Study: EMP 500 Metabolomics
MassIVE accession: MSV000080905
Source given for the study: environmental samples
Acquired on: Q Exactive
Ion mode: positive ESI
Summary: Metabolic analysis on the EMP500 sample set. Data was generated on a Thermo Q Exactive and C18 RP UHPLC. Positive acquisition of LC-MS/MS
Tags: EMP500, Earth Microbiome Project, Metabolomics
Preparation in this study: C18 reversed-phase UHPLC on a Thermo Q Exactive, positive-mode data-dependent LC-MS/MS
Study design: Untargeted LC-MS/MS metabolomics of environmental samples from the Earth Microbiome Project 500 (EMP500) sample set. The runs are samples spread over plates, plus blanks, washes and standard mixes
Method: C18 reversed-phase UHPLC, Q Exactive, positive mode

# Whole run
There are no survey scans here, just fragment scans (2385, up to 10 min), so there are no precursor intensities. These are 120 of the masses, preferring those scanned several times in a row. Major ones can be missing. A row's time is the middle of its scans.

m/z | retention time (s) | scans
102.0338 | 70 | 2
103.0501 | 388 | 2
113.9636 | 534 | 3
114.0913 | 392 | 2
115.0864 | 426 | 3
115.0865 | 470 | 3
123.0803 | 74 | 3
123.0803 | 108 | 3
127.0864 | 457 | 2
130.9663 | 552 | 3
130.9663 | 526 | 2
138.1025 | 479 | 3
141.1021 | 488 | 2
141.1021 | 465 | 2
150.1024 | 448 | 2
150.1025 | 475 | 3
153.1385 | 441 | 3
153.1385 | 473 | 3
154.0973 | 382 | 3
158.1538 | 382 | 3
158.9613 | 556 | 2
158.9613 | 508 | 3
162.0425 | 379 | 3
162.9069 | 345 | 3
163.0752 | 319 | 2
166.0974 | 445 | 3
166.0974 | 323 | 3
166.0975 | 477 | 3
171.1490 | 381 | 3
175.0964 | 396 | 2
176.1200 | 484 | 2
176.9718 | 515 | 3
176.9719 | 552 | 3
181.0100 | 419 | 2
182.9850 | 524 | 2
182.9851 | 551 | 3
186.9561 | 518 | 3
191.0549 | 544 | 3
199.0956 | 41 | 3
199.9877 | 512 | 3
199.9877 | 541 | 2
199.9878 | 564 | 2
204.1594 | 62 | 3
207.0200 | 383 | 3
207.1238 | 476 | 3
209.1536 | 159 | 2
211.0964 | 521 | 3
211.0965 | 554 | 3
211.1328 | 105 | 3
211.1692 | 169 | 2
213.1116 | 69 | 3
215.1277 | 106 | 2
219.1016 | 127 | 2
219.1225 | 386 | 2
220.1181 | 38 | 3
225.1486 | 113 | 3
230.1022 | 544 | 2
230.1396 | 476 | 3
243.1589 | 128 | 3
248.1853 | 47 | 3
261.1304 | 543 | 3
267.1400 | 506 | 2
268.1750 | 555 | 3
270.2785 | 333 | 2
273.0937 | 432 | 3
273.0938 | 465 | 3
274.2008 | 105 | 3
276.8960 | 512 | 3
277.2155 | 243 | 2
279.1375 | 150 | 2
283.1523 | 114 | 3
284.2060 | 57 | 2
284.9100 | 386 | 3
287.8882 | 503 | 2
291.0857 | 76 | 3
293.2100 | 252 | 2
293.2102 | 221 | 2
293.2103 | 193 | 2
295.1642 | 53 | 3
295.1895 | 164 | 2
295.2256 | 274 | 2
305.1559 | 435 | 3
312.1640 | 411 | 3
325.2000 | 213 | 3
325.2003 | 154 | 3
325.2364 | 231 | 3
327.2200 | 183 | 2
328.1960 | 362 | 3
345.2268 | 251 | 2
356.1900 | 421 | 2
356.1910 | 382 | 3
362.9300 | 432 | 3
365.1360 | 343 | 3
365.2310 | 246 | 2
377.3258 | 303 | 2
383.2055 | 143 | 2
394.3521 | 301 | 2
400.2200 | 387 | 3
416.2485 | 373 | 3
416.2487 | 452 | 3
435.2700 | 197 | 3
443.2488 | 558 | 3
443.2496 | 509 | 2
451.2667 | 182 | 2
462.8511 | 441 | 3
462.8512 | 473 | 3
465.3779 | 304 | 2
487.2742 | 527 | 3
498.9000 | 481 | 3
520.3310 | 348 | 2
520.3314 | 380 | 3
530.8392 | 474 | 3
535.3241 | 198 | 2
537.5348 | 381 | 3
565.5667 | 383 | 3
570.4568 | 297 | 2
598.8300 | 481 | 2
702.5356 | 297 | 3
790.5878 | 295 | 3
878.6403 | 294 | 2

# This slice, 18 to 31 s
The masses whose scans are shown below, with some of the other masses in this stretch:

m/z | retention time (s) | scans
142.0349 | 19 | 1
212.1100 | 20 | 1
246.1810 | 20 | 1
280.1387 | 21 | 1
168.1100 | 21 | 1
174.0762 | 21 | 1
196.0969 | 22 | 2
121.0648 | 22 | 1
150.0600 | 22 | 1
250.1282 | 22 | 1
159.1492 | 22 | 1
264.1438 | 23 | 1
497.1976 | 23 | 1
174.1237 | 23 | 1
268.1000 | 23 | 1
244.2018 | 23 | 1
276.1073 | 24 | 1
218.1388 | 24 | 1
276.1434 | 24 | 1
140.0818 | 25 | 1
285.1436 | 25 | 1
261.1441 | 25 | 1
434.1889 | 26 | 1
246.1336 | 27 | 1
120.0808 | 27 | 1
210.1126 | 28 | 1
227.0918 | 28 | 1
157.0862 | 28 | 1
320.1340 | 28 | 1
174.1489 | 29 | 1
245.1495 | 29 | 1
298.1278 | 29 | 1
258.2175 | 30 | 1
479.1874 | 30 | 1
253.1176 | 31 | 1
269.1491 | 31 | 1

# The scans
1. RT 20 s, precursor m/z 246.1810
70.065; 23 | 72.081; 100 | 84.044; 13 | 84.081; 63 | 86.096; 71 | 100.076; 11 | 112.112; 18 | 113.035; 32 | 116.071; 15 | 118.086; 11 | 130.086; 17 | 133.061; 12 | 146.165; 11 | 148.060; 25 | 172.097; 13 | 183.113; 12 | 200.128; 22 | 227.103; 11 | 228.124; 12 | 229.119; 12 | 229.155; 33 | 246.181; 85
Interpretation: C11H24N3O3+; most likely C11H23N3O3 as [M+H]+. No structure assigned.
Peak assignments:
- 70.065 C4H8N+
- 72.081 C4H10N+
- 84.044 C4H6NO+
- 84.081 C5H10N+
- 86.096 C5H12N+
- 100.076 C5H10NO+
- 112.112 C7H14N+
- 113.035 C4H5N2O2+
- 116.071 C5H10NO2+
- 118.086 C5H12NO2+
- 130.086 C6H12NO2+
- 133.061 C4H9N2O3+
- 146.165 C7H20N3+
- 172.097 C8H14NO3+ loss of C3H10N2
- 183.113 C9H15N2O2+
- 200.128 C10H18NO3+ loss of CH6N2
- 229.155 C11H21N2O3+ loss of NH3
- 246.181 precursor
Structure candidates for C11H23N3O3 [M+H]+, most likely first:
- N8-succinylspermidine, NCCCNCCCCNC(=O)CCC(=O)O: 0.45
- none of these: 0.55

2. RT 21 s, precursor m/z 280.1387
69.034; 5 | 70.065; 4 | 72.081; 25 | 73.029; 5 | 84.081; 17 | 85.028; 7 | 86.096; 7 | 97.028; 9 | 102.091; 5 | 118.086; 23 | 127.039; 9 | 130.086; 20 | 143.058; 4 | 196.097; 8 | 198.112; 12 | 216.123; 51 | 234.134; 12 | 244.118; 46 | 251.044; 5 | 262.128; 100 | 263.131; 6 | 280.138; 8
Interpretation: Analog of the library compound (CC(C)(C)C(N)C(=O)OCC(=O)C(O)C(O)C(O)CO); mass difference -14.0157, -CH2. Formula C11H21NO7, [M+H]+. Treat the relationship as a lead only.
Peak assignments:
- 70.065 C4H8N+
- 72.081 C4H10N+
- 84.081 C5H10N+
- 85.028 C4H5O2+
- 86.096 C5H12N+
- 97.028 C5H5O2+
- 102.091 C5H12NO+
- 118.086 C5H12NO2+
- 130.086 C6H12NO2+
- 196.097 C10H14NO3+
- 198.112 C10H16NO3+
- 216.123 C10H18NO4+ loss of CH2O2 + H2O
- 234.134 C10H20NO5+ loss of CH2O2
- 244.118 C11H18NO5+ loss of 2 H2O
- 262.128 C11H20NO6+ loss of H2O
- 280.138 precursor

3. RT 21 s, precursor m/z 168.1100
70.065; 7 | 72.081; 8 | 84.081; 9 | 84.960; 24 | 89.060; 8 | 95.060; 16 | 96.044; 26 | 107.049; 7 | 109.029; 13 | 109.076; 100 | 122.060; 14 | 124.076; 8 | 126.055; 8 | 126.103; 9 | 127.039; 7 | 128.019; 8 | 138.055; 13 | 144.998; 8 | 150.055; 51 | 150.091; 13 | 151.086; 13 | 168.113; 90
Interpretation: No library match. No formula scored well. Low-mass fragments fit 84.081 C5H10N+, 72.081 C4H10N+, 70.065 C4H8N+.

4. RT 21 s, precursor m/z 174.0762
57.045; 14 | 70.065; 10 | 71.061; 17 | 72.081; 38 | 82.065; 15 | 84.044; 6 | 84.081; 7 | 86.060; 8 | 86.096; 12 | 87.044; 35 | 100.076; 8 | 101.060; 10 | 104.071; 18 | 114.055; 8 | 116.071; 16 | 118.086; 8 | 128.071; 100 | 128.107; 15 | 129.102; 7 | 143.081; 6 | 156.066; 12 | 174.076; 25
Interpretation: C7H12NO4+; most likely C7H11NO4 as [M+H]+. No structure assigned. Class: Carboxylic acids and derivatives.
Peak assignments:
- 70.065 C4H8N+
- 72.081 C4H10N+
- 82.065 C5H8N+ loss of C2H4O4
- 84.044 C4H6NO+ loss of C3H6O3
- 84.081 C5H10N+ loss of C2H2O4
- 86.060 C4H8NO+ loss of C3H4O3
- 86.096 C5H12N+ loss of C2O4
- 87.044 C4H7O2+ loss of C3H5NO2
- 100.076 C5H10NO+ loss of C2H2O3
- 101.060 C5H9O2+ loss of C2H3NO2
- 104.071 C4H10NO2+ loss of C3H2O2
- 114.055 C5H8NO2+ loss of C2H4O2
- 116.071 C5H10NO2+ loss of C2H2O2
- 118.086 C5H12NO2+ loss of C2O2
- 128.071 C6H10NO2+ loss of CH2O2
- 156.066 C7H10NO3+ loss of H2O
- 174.076 precursor
Structure candidates for C7H11NO4 [M+H]+, most likely first:
- CC(=O)C(=O)NCCCC(=O)O (in silico): 0.13
- 2,6-Piperidinedicarboxylic acid, O=C(O)C1CCCC(C(=O)O)N1: 0.05
- none of these: 0.82

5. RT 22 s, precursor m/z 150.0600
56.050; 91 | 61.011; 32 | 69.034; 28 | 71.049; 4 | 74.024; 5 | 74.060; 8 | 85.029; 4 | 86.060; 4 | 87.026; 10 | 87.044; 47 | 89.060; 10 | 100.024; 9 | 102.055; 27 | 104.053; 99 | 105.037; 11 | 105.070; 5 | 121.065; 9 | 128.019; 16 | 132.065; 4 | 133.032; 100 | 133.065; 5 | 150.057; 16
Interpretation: C5H12NO2S+; most likely C5H11NO2S as [M+H]+. No structure assigned.
Peak assignments:
- 56.050 C3H6N+ loss of C2H6O2S
- 61.011 C2H5S+ loss of C3H7NO2
- 69.034 C4H5O+
- 74.024 C2H4NO2+ loss of C3H8S
- 74.060 C3H8NO+ loss of C2H4OS
- 87.026 C4H7S+ loss of CH5NO2
- 87.044 C4H7O2+ loss of CH5NS
- 89.060 C4H9O2+ loss of CH3NS
- 102.055 C4H8NO2+ loss of CH4S
- 104.053 C4H10NS+ loss of CH2O2
- 105.037 C4H9OS+ loss of CH3NO
- 133.032 C5H9O2S+ loss of NH3
- 150.057 precursor
Structure candidates for C5H11NO2S [M+H]+, most likely first:
- Methionine, CSCCC(N)C(=O)O: 0.14
- none of these: 0.86

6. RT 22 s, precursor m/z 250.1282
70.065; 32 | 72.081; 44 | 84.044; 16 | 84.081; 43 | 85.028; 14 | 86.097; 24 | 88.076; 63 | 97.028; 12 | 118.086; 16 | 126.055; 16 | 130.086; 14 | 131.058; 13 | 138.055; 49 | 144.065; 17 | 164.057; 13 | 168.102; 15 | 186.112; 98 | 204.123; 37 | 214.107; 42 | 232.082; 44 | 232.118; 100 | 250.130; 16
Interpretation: C10H20NO6+; most likely C10H19NO6 as [M+H]+. No structure assigned.
Peak assignments:
- 70.065 C4H8N+
- 72.081 C4H10N+
- 84.044 C4H6NO+
- 84.081 C5H10N+
- 85.028 C4H5O2+
- 86.097 C5H12N+
- 88.076 C4H10NO+
- 97.028 C5H5O2+
- 118.086 C5H12NO2+
- 126.055 C6H8NO2+
- 130.086 C6H12NO2+
- 138.055 C7H8NO2+
- 144.065 C6H10NO3+
- 168.102 C9H14NO2+
- 186.112 C9H16NO3+ loss of CH2O2 + H2O
- 204.123 C9H18NO4+ loss of CH2O2
- 214.107 C10H16NO4+ loss of 2 H2O
- 232.118 C10H18NO5+ loss of H2O
- 250.130 precursor

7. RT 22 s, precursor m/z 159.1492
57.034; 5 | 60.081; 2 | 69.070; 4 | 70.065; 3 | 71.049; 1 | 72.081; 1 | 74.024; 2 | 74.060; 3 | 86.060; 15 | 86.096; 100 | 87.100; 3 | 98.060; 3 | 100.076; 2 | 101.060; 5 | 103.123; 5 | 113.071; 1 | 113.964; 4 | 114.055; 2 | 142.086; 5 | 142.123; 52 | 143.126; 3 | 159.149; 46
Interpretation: Neutral formula C8H18N2O ([M+H]+); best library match C3:0 Cadaverine, SMILES CCC(=O)NCCCCCN.
Peak assignments:
- 57.034 C3H5O+
- 60.081 C3H10N+ loss of C5H9NO
- 69.070 C5H9+ loss of C3H10N2O
- 74.060 C3H8NO+ loss of C5H11N
- 86.060 C4H8NO+ (piece *CNC(=O)CC)
- 86.096 C5H12N+ (piece *CCCCCN)
- 103.123 C5H15N2+ (piece *NCCCCCN)
- 142.123 C8H16NO+ loss of NH3
- 159.149 precursor

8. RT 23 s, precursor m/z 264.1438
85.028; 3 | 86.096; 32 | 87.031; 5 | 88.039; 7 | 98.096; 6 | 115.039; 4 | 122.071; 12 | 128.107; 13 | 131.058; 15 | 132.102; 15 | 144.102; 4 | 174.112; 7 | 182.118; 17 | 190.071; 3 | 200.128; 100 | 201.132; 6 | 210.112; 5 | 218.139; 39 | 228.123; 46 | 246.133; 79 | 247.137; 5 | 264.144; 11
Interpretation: Level 3: related to the [M+H]+ ion of a known compound, CC(C)(C)C(N)C(=O)OCC(=O)C(O)C(O)C(O)CO, with -CH2O (-30.0106 Da). That gives C11H21NO6 ([M+H]+). The formula is firmer than the structure.
Peak assignments:
- 85.028 C4H5O2+
- 86.096 C5H12N+
- 98.096 C6H12N+
- 128.107 C7H14NO+
- 132.102 C6H14NO2+
- 144.102 C7H14NO2+
- 182.118 C10H16NO2+
- 200.128 C10H18NO3+ loss of CH2O2 + H2O
- 210.112 C11H16NO3+ loss of 3 H2O
- 218.139 C10H20NO4+ loss of CH2O2
- 228.123 C11H18NO4+ loss of 2 H2O
- 246.133 C11H20NO5+ loss of H2O
- 264.144 precursor

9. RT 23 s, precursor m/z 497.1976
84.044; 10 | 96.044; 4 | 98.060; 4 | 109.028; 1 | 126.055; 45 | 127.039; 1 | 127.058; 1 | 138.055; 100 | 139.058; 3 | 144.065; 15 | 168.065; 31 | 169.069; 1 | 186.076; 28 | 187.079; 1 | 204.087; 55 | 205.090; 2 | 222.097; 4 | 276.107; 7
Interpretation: C19H32N2O13, seen as [M+H]+. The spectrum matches (NAG)(NAM)-None, CC(=O)NC1C(OC2C(CO)OC(O)C(NC(C)=O)C2OC(C)C(=O)O)OC(CO)C(O)C1O (MSI level 2).
Peak assignments:
- 84.044 C4H6NO+
- 98.060 C5H8NO+
- 126.055 C6H8NO2+
- 138.055 C7H8NO2+
- 144.065 C6H10NO3+
- 168.065 C8H10NO3+
- 186.076 C8H12NO4+
- 204.087 C8H14NO5+ HexNAc oxonium
- 276.107 C11H18NO7+ (piece *C1C(CO)OC(O)C(NC(C)=O)C1OC(C)C(=O)O)

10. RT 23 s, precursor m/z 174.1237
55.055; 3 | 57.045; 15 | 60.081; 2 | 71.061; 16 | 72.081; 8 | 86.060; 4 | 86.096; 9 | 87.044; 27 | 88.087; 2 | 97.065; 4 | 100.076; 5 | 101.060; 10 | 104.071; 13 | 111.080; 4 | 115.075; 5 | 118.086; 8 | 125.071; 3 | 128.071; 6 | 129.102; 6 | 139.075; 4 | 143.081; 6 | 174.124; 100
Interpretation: C7H16N3O2+; most likely C7H15N3O2 as [M+H]+. No structure assigned.
Peak assignments:
- 55.055 C4H7+
- 57.045 C2H5N2+
- 60.081 C3H10N+
- 71.061 C3H7N2+
- 72.081 C4H10N+
- 86.060 C4H8NO+ loss of C3H8N2O
- 86.096 C5H12N+ loss of C2H4N2O2
- 87.044 C4H7O2+ loss of C3H9N3
- 88.087 C3H10N3+ loss of C4H6O2
- 97.065 C6H9O+ loss of CH7N3O
- 100.076 C5H10NO+ loss of C2H6N2O
- 101.060 C5H9O2+ loss of C2H7N3
- 104.071 C4H10NO2+ loss of C3H6N2
- 115.075 C6H11O2+ loss of CH5N3
- 118.086 C5H12NO2+ loss of C2H4N2
- 125.071 C6H9N2O+
- 128.071 C6H10NO2+ loss of CH6N2
- 129.102 C6H13N2O+ loss of CH3NO
- 143.081 C6H11N2O2+ loss of CH5N
- 174.124 precursor
Structure candidates for C7H15N3O2 [M+H]+, most likely first:
- CN=C(NC)NCCCC(=O)O (in silico): 0.22
- none of these: 0.78

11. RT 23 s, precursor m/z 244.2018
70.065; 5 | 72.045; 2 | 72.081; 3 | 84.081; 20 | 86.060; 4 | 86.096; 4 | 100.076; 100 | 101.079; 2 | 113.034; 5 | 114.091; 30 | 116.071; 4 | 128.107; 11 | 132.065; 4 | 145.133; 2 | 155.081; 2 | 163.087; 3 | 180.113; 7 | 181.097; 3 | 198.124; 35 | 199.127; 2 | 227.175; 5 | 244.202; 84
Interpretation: C12H26N3O2+; most likely C12H25N3O2 as [M+H]+. No structure assigned.
Peak assignments:
- 70.065 C4H8N+
- 84.081 C5H10N+
- 100.076 C5H10NO+
- 113.034 C4H5N2O2+
- 114.091 C6H12NO+
- 116.071 C5H10NO2+
- 128.107 C7H14NO+
- 227.175 C12H23N2O2+ loss of NH3
- 244.202 precursor
Structure candidates for C12H25N3O2 [M+H]+, most likely first:
- CCC(=O)NCCCCNCCCNC(C)=O (in silico): 0.17
- CCC(=O)NCCCNCCCCNC(C)=O (in silico): 0.04
- none of these: 0.79

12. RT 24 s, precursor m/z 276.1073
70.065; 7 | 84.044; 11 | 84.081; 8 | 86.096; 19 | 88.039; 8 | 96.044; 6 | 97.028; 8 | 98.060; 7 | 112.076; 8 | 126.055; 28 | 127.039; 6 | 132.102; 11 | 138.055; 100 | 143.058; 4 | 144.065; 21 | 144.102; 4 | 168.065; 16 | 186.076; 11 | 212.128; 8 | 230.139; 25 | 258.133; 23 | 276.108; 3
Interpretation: The ion is C11H18NO7+.
Peak assignments:
- 70.065 C4H8N+
- 84.044 C4H6NO+
- 84.081 C5H10N+
- 86.096 C5H12N+
- 88.039 C3H6NO2+
- 96.044 C5H6NO+
- 97.028 C5H5O2+
- 98.060 C5H8NO+
- 112.076 C6H10NO+
- 126.055 C6H8NO2+
- 127.039 C6H7O3+
- 132.102 C6H14NO2+
- 138.055 C7H8NO2+
- 144.065 C6H10NO3+
- 144.102 C7H14NO2+
- 168.065 C8H10NO3+
- 186.076 C8H12NO4+ loss of C3H6O3
- 276.108 precursor
Structure candidates, most likely first:
- CC(O)=NC1C2OCC(O2)C(O)C1OC(C)C(=O)O as [M+H]+: 0.18
- N-Acetylmuramic Acid, CC(=O)NC1C(O)OC(CO)C(O)C1OC(C)C(=O)O as [M+H-H2O]+: 0.16
- none of these: 0.66

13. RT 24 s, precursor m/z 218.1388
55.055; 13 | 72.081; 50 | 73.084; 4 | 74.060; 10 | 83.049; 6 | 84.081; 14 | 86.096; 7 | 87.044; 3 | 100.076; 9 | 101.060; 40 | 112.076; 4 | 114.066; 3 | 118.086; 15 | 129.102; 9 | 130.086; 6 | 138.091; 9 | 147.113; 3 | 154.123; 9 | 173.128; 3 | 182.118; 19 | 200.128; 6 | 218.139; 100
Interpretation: The ion is C10H20NO4+.
Peak assignments:
- 55.055 C4H7+
- 72.081 C4H10N+
- 74.060 C3H8NO+
- 83.049 C5H7O+
- 84.081 C5H10N+
- 86.096 C5H12N+
- 87.044 C4H7O2+
- 100.076 C5H10NO+
- 101.060 C5H9O2+
- 112.076 C6H10NO+
- 118.086 C5H12NO2+
- 130.086 C6H12NO2+ loss of C4H8O2
- 138.091 C8H12NO+
- 154.123 C9H16NO+ loss of CH2O2 + H2O
- 182.118 C10H16NO2+ loss of 2 H2O
- 200.128 C10H18NO3+ loss of H2O
- 218.139 precursor

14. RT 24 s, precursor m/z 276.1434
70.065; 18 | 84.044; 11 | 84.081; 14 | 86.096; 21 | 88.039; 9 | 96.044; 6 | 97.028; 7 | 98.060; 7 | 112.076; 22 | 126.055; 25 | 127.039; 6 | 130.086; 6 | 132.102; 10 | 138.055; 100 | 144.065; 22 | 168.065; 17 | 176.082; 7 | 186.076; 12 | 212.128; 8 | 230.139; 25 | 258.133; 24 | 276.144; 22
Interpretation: The ion is C12H22NO6+.
Peak assignments:
- 70.065 C4H8N+
- 84.044 C4H6NO+
- 84.081 C5H10N+
- 86.096 C5H12N+
- 88.039 C3H6NO2+
- 96.044 C5H6NO+
- 97.028 C5H5O2+
- 98.060 C5H8NO+
- 112.076 C6H10NO+
- 126.055 C6H8NO2+
- 127.039 C6H7O3+
- 130.086 C6H12NO2+
- 132.102 C6H14NO2+
- 138.055 C7H8NO2+
- 144.065 C6H10NO3+
- 186.076 C8H12NO4+ loss of C4H10O2
- 212.128 C11H18NO3+ loss of CH2O2 + H2O
- 230.139 C11H20NO4+ loss of CH2O2
- 258.133 C12H20NO5+ loss of H2O
- 276.144 precursor
Structure candidates for C12H23NO7 [M+H-H2O]+, most likely first:
- CC(C)CC(NC(C=O)C(O)C(O)C(O)CO)C(=O)O: 0.24
- CC(C)CC(NCC(=O)C(O)C(O)C(O)CO)C(=O)O: 0.06
- none of these: 0.70

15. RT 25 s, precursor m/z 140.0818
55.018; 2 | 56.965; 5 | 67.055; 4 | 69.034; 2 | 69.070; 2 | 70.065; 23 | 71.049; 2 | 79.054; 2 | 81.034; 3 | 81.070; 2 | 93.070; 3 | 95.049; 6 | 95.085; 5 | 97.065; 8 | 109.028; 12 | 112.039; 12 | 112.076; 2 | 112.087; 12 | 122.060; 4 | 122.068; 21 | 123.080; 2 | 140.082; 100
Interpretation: C6H10N3O+; most likely C6H9N3O as [M+H]+. No structure assigned.

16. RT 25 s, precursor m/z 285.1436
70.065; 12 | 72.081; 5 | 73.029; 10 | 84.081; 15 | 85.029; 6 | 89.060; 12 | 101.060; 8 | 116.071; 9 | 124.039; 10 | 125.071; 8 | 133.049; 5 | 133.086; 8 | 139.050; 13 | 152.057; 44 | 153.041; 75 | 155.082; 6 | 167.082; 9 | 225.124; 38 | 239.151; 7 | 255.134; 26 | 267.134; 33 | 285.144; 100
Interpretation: Ion formula probably C13H21N2O5+. This scan alone may not settle the call.
Peak assignments:
- 70.065 C4H8N+
- 72.081 C4H10N+
- 73.029 C3H5O2+
- 84.081 C5H10N+
- 85.029 C4H5O2+
- 89.060 C4H9O2+
- 101.060 C5H9O2+
- 116.071 C5H10NO2+
- 124.039 C6H6NO2+
- 125.071 C6H9N2O+
- 133.049 C5H9O4+
- 133.086 C6H13O3+
- 139.050 C6H7N2O2+
- 155.082 C7H11N2O2+
- 167.082 C8H11N2O2+
- 225.124 C11H17N2O3+ loss of C2H4O2
- 255.134 C12H19N2O4+ loss of CH2O
- 267.134 C13H19N2O4+ loss of H2O
- 285.144 precursor

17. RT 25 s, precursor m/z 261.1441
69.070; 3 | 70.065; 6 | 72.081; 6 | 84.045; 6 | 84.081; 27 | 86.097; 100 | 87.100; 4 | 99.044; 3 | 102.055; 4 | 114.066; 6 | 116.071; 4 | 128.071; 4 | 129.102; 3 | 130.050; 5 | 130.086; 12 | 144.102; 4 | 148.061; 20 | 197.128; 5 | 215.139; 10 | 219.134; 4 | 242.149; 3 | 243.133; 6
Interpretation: Formula C11H20N2O5, ion [M+H]+. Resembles Leu-Glu (O=C(NC(CCC(=O)O)C(=O)O)C(N)CC(C)C) but not peak for peak; possibly an isomer.
Peak assignments:
- 69.070 C5H9+
- 70.065 C4H8N+
- 72.081 C4H10N+
- 84.045 C4H6NO+
- 84.081 C5H10N+
- 86.097 C5H12N+
- 102.055 C4H8NO2+
- 116.071 C5H10NO2+
- 129.102 C6H13N2O+
- 130.050 C5H8NO3+
- 130.086 C6H12NO2+
- 148.061 C5H10NO4+
- 215.139 C10H19N2O3+ loss of CH2O2
- 243.133 C11H19N2O4+ loss of H2O

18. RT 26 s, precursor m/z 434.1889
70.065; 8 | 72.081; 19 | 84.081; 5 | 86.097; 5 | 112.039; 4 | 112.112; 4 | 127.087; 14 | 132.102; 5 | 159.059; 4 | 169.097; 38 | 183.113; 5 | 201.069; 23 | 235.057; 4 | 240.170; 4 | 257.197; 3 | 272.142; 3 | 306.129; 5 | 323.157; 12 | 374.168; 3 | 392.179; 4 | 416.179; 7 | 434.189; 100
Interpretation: C17H32N5O4S2+; most likely C17H31N5O4S2 as [M+H]+. No structure assigned.
Peak assignments:
- 70.065 C4H8N+
- 72.081 C4H10N+
- 84.081 C5H10N+
- 86.097 C5H12N+
- 112.039 C5H6NO2+
- 112.112 C7H14N+
- 127.087 C6H11N2O+
- 132.102 C6H14NO2+
- 159.059 C6H11N2OS+
- 169.097 C8H13N2O2+
- 183.113 C9H15N2O2+
- 240.170 C12H22N3O2+
- 257.197 C12H25N4O2+
- 272.142 C12H22N3O2S+
- 306.129 C12H24N3O2S2+
- 323.157 C12H27N4O2S2+
- 374.168 C15H28N5O2S2+ loss of C2H4O2
- 392.179 C15H30N5O3S2+ loss of C2H2O
- 416.179 C17H30N5O3S2+ loss of H2O
- 434.189 precursor

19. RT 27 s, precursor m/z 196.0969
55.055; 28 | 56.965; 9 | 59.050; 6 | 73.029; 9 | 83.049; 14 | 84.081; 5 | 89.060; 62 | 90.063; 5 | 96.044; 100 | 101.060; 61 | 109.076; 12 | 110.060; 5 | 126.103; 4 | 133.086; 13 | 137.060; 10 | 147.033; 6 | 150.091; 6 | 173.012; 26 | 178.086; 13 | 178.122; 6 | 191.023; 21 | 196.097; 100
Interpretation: The ion is C10H14NO3+.
Peak assignments:
- 55.055 C4H7+
- 59.050 C3H7O+
- 73.029 C3H5O2+
- 83.049 C5H7O+
- 84.081 C5H10N+
- 89.060 C4H9O2+
- 96.044 C5H6NO+
- 101.060 C5H9O2+ loss of C5H5NO
- 110.060 C6H8NO+ loss of C4H6O2
- 137.060 C8H9O2+ loss of C2H5NO
- 150.091 C9H12NO+ loss of CH2O2
- 178.086 C10H12NO2+ loss of H2O
- 196.097 precursor
Structure candidates for C10H13NO3 [M+H]+, most likely first:
- 5-(4-oxo-1-pyridinyl)pentanoic acid, O=C(O)CCCCn1ccc(=O)cc1: 0.08
- 5-(2-oxo-1-pyridinyl)pentanoic acid, O=C(O)CCCCn1ccccc1=O: 0.03
- none of these: 0.89

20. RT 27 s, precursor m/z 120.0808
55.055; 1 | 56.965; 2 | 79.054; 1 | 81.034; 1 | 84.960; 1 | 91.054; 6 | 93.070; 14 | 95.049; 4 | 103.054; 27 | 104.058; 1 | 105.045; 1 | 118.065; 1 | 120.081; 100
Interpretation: The ion is C8H10N+.
Peak assignments:
- 91.054 C7H7+ loss of CH3N
- 93.070 C7H9+ loss of HCN
- 103.054 C8H7+ loss of NH3
- 120.081 precursor

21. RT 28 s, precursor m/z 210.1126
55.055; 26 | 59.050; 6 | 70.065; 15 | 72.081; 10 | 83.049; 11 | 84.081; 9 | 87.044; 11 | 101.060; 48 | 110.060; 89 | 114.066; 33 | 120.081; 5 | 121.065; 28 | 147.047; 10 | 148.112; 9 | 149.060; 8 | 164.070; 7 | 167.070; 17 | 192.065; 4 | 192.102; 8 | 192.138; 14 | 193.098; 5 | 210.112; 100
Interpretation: The ion is C11H16NO3+.
Peak assignments:
- 55.055 C4H7+
- 59.050 C3H7O+
- 70.065 C4H8N+
- 72.081 C4H10N+
- 83.049 C5H7O+
- 84.081 C5H10N+
- 87.044 C4H7O2+
- 101.060 C5H9O2+
- 110.060 C6H8NO+
- 120.081 C8H10N+ loss of C3H6O3
- 121.065 C8H9O+ loss of C3H7NO2
- 148.112 C10H14N+ loss of CH2O3
- 149.060 C9H9O2+ loss of C2H7NO
- 164.070 C9H10NO2+ loss of C2H6O
- 167.070 C9H11O3+ loss of C2H5N
- 192.102 C11H14NO2+ loss of H2O
- 210.112 precursor
Structure candidates for C11H15NO3 [M+H]+, most likely first:
- 5-(4-methyl-2-oxo-1-pyridinyl)pentanoic acid, Cc1ccn(CCCCC(=O)O)c(=O)c1: 0.06
- 5-(3-methyl-2-oxo-1-pyridinyl)pentanoic acid, Cc1cccn(CCCCC(=O)O)c1=O: 0.04
- none of these: 0.90

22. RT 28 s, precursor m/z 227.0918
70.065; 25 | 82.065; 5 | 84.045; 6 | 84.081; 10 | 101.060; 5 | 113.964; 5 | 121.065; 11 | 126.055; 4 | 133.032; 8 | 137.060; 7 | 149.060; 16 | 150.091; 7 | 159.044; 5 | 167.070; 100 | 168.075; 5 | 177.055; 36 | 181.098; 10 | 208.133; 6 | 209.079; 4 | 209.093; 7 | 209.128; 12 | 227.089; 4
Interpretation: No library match. No formula scored well. Mass differences fit C2H4O2 to 167.070. Low-mass fragments fit 84.081 C5H10N+, 84.045 C4H6NO+, 82.065 C5H8N+, 70.065 C4H8N+. Possible markers: 70.065 (proline immonium).

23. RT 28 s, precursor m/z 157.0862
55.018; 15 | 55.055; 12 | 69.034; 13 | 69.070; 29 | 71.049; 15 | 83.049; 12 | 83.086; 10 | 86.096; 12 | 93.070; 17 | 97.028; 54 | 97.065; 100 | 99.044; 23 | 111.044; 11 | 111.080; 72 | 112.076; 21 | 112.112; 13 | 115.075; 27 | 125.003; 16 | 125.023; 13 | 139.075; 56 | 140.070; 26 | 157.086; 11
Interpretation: Formula only (level 4): ion C8H13O3+; adduct uncertain.
Peak assignments:
- 55.018 C3H3O+
- 55.055 C4H7+
- 69.034 C4H5O+ loss of C4H8O2
- 69.070 C5H9+ loss of C3H4O3
- 71.049 C4H7O+ loss of C4H6O2
- 83.049 C5H7O+ loss of C3H6O2
- 83.086 C6H11+ loss of C2H2O3
- 93.070 C7H9+ loss of CH2O2 + H2O
- 97.028 C5H5O2+ loss of C3H8O
- 97.065 C6H9O+ loss of C2H4O2
- 99.044 C5H7O2+ loss of C3H6O
- 111.044 C6H7O2+ loss of C2H6O
- 111.080 C7H11O+ loss of CH2O2
- 115.075 C6H11O2+ loss of C2H2O
- 139.075 C8H11O2+ loss of H2O
- 157.086 precursor

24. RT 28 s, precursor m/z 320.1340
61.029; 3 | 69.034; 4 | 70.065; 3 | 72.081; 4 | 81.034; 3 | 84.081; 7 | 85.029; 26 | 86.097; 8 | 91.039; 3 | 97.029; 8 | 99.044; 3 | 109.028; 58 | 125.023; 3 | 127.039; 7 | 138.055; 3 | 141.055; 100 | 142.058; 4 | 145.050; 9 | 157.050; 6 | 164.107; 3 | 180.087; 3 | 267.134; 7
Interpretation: The ion is C13H22NO8+.
Peak assignments:
- 85.029 C4H5O2+
- 97.029 C5H5O2+
- 109.028 C6H5O2+
- 127.039 C6H7O3+
- 141.055 C7H9O3+
- 145.050 C6H9O4+
- 157.050 C7H9O4+

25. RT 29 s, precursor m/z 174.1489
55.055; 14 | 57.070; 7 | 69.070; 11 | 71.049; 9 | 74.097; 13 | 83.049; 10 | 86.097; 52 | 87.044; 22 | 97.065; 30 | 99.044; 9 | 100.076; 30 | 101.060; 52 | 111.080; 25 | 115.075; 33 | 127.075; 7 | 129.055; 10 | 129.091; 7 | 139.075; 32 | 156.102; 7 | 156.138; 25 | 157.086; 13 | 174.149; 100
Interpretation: C9H20NO2+; most likely C9H19NO2 as [M+H]+. No structure assigned.
Peak assignments:
- 55.055 C4H7+
- 57.070 C4H9+
- 69.070 C5H9+
- 71.049 C4H7O+
- 74.097 C4H12N+
- 83.049 C5H7O+
- 86.097 C5H12N+ loss of C4H8O2
- 87.044 C4H7O2+ loss of C5H13N
- 97.065 C6H9O+
- 100.076 C5H10NO+ loss of C4H10O
- 101.060 C5H9O2+ loss of C4H11N
- 111.080 C7H11O+
- 115.075 C6H11O2+ loss of C3H9N
- 129.091 C7H13O2+ loss of C2H7N
- 156.138 C9H18NO+ loss of H2O
- 174.149 precursor
Structure candidates for C9H16O2 [M+NH4]+, most likely first:
- 4-Hydroxynonenal, CCCCCC(O)C=CC=O: 0.14
- none of these: 0.86

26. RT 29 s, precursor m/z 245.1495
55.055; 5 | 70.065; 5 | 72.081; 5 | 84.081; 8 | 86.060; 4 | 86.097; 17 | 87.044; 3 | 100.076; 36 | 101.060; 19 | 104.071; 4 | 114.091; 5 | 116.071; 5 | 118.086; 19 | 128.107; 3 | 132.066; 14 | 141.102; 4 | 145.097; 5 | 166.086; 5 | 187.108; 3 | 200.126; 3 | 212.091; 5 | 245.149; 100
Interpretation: The ion is C11H21N2O4+.
Peak assignments:
- 55.055 C4H7+
- 70.065 C4H8N+
- 72.081 C4H10N+
- 84.081 C5H10N+
- 86.060 C4H8NO+
- 86.097 C5H12N+
- 87.044 C4H7O2+
- 100.076 C5H10NO+
- 101.060 C5H9O2+
- 104.071 C4H10NO2+
- 114.091 C6H12NO+
- 116.071 C5H10NO2+
- 118.086 C5H12NO2+
- 128.107 C7H14NO+
- 132.066 C5H10NO3+
- 141.102 C7H13N2O+
- 145.097 C6H13N2O2+
- 166.086 C9H12NO2+
- 187.108 C8H15N2O3+ loss of C3H6O
- 245.149 precursor

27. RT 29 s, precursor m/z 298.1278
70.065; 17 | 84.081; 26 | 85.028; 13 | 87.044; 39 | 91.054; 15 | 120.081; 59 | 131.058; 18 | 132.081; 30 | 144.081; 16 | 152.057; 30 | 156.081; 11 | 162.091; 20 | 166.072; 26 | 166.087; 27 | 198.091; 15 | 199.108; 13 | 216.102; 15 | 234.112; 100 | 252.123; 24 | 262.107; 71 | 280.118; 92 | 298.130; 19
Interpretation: C14H20NO6+; most likely C14H19NO6 as [M+H]+. No structure assigned.
Peak assignments:
- 70.065 C4H8N+
- 84.081 C5H10N+
- 85.028 C4H5O2+
- 87.044 C4H7O2+
- 91.054 C7H7+
- 120.081 C8H10N+
- 132.081 C9H10N+
- 144.081 C10H10N+
- 156.081 C11H10N+
- 162.091 C10H12NO+
- 166.087 C9H12NO2+
- 198.091 C13H12NO+
- 216.102 C13H14NO2+
- 234.112 C13H16NO3+ loss of CH2O2 + H2O
- 252.123 C13H18NO4+ loss of CH2O2
- 262.107 C14H16NO4+ loss of 2 H2O
- 280.118 C14H18NO5+ loss of H2O
- 298.130 precursor
Structure candidates for C14H19NO6 [M+H]+, most likely first:
- O=C(O)C(Cc1ccccc1)NCC1(O)OCC(O)C1O: 0.24
- O=C(O)C(Cc1ccccc1)NCC(=O)C(O)C(O)CO: 0.19
- none of these: 0.57

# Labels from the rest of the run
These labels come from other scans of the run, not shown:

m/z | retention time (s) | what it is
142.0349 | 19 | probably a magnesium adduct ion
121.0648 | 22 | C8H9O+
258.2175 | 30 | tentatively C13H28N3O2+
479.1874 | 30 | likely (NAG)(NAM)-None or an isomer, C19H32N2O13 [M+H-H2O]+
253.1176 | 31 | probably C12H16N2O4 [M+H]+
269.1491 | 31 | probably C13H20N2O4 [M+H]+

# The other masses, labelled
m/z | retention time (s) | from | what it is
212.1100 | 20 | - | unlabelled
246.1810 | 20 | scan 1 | probably C11H23N3O3 [M+H]+
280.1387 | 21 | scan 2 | probably C11H21NO7 [M+H]+
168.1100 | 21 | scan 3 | unlabelled
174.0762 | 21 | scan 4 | probably C7H11NO4 [M+H]+
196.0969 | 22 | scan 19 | C10H14NO3+
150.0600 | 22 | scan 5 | probably C5H11NO2S [M+H]+
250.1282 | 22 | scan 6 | probably C10H19NO6 [M+H]+
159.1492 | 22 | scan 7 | putatively C3:0 Cadaverine, C8H18N2O [M+H]+
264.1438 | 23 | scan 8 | probably C11H21NO6 [M+H]+
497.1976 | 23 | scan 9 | putatively (NAG)(NAM)-None, C19H32N2O13 [M+H]+
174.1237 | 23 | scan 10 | probably C7H15N3O2 [M+H]+
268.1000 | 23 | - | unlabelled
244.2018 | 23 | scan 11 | probably C12H25N3O2 [M+H]+
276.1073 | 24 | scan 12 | C11H18NO7+
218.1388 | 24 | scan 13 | C10H20NO4+
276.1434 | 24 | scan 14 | C12H22NO6+
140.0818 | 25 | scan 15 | probably C6H9N3O [M+H]+
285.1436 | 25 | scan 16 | tentatively C13H21N2O5+
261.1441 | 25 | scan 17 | tentatively Leu-Glu or an isomer, C11H20N2O5 [M+H]+
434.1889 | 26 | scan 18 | probably C17H31N5O4S2 [M+H]+
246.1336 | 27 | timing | probably [M+H-H2O]+ of the molecule that gives 264.1438 (C11H21NO6)
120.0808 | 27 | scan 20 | C8H10N+
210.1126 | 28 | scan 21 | C11H16NO3+
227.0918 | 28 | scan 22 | unlabelled
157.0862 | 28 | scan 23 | C8H13O3+
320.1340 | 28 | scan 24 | C13H22NO8+
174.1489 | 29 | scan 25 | probably C9H19NO2 [M+H]+
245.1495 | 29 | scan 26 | C11H21N2O4+
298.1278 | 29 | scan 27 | probably C14H19NO6 [M+H]+

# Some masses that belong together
- At 23 s, 2 masses probably come from one molecule, C11H21NO6: 264.1438 [M+H]+ and 246.1336 [M+H-H2O]+.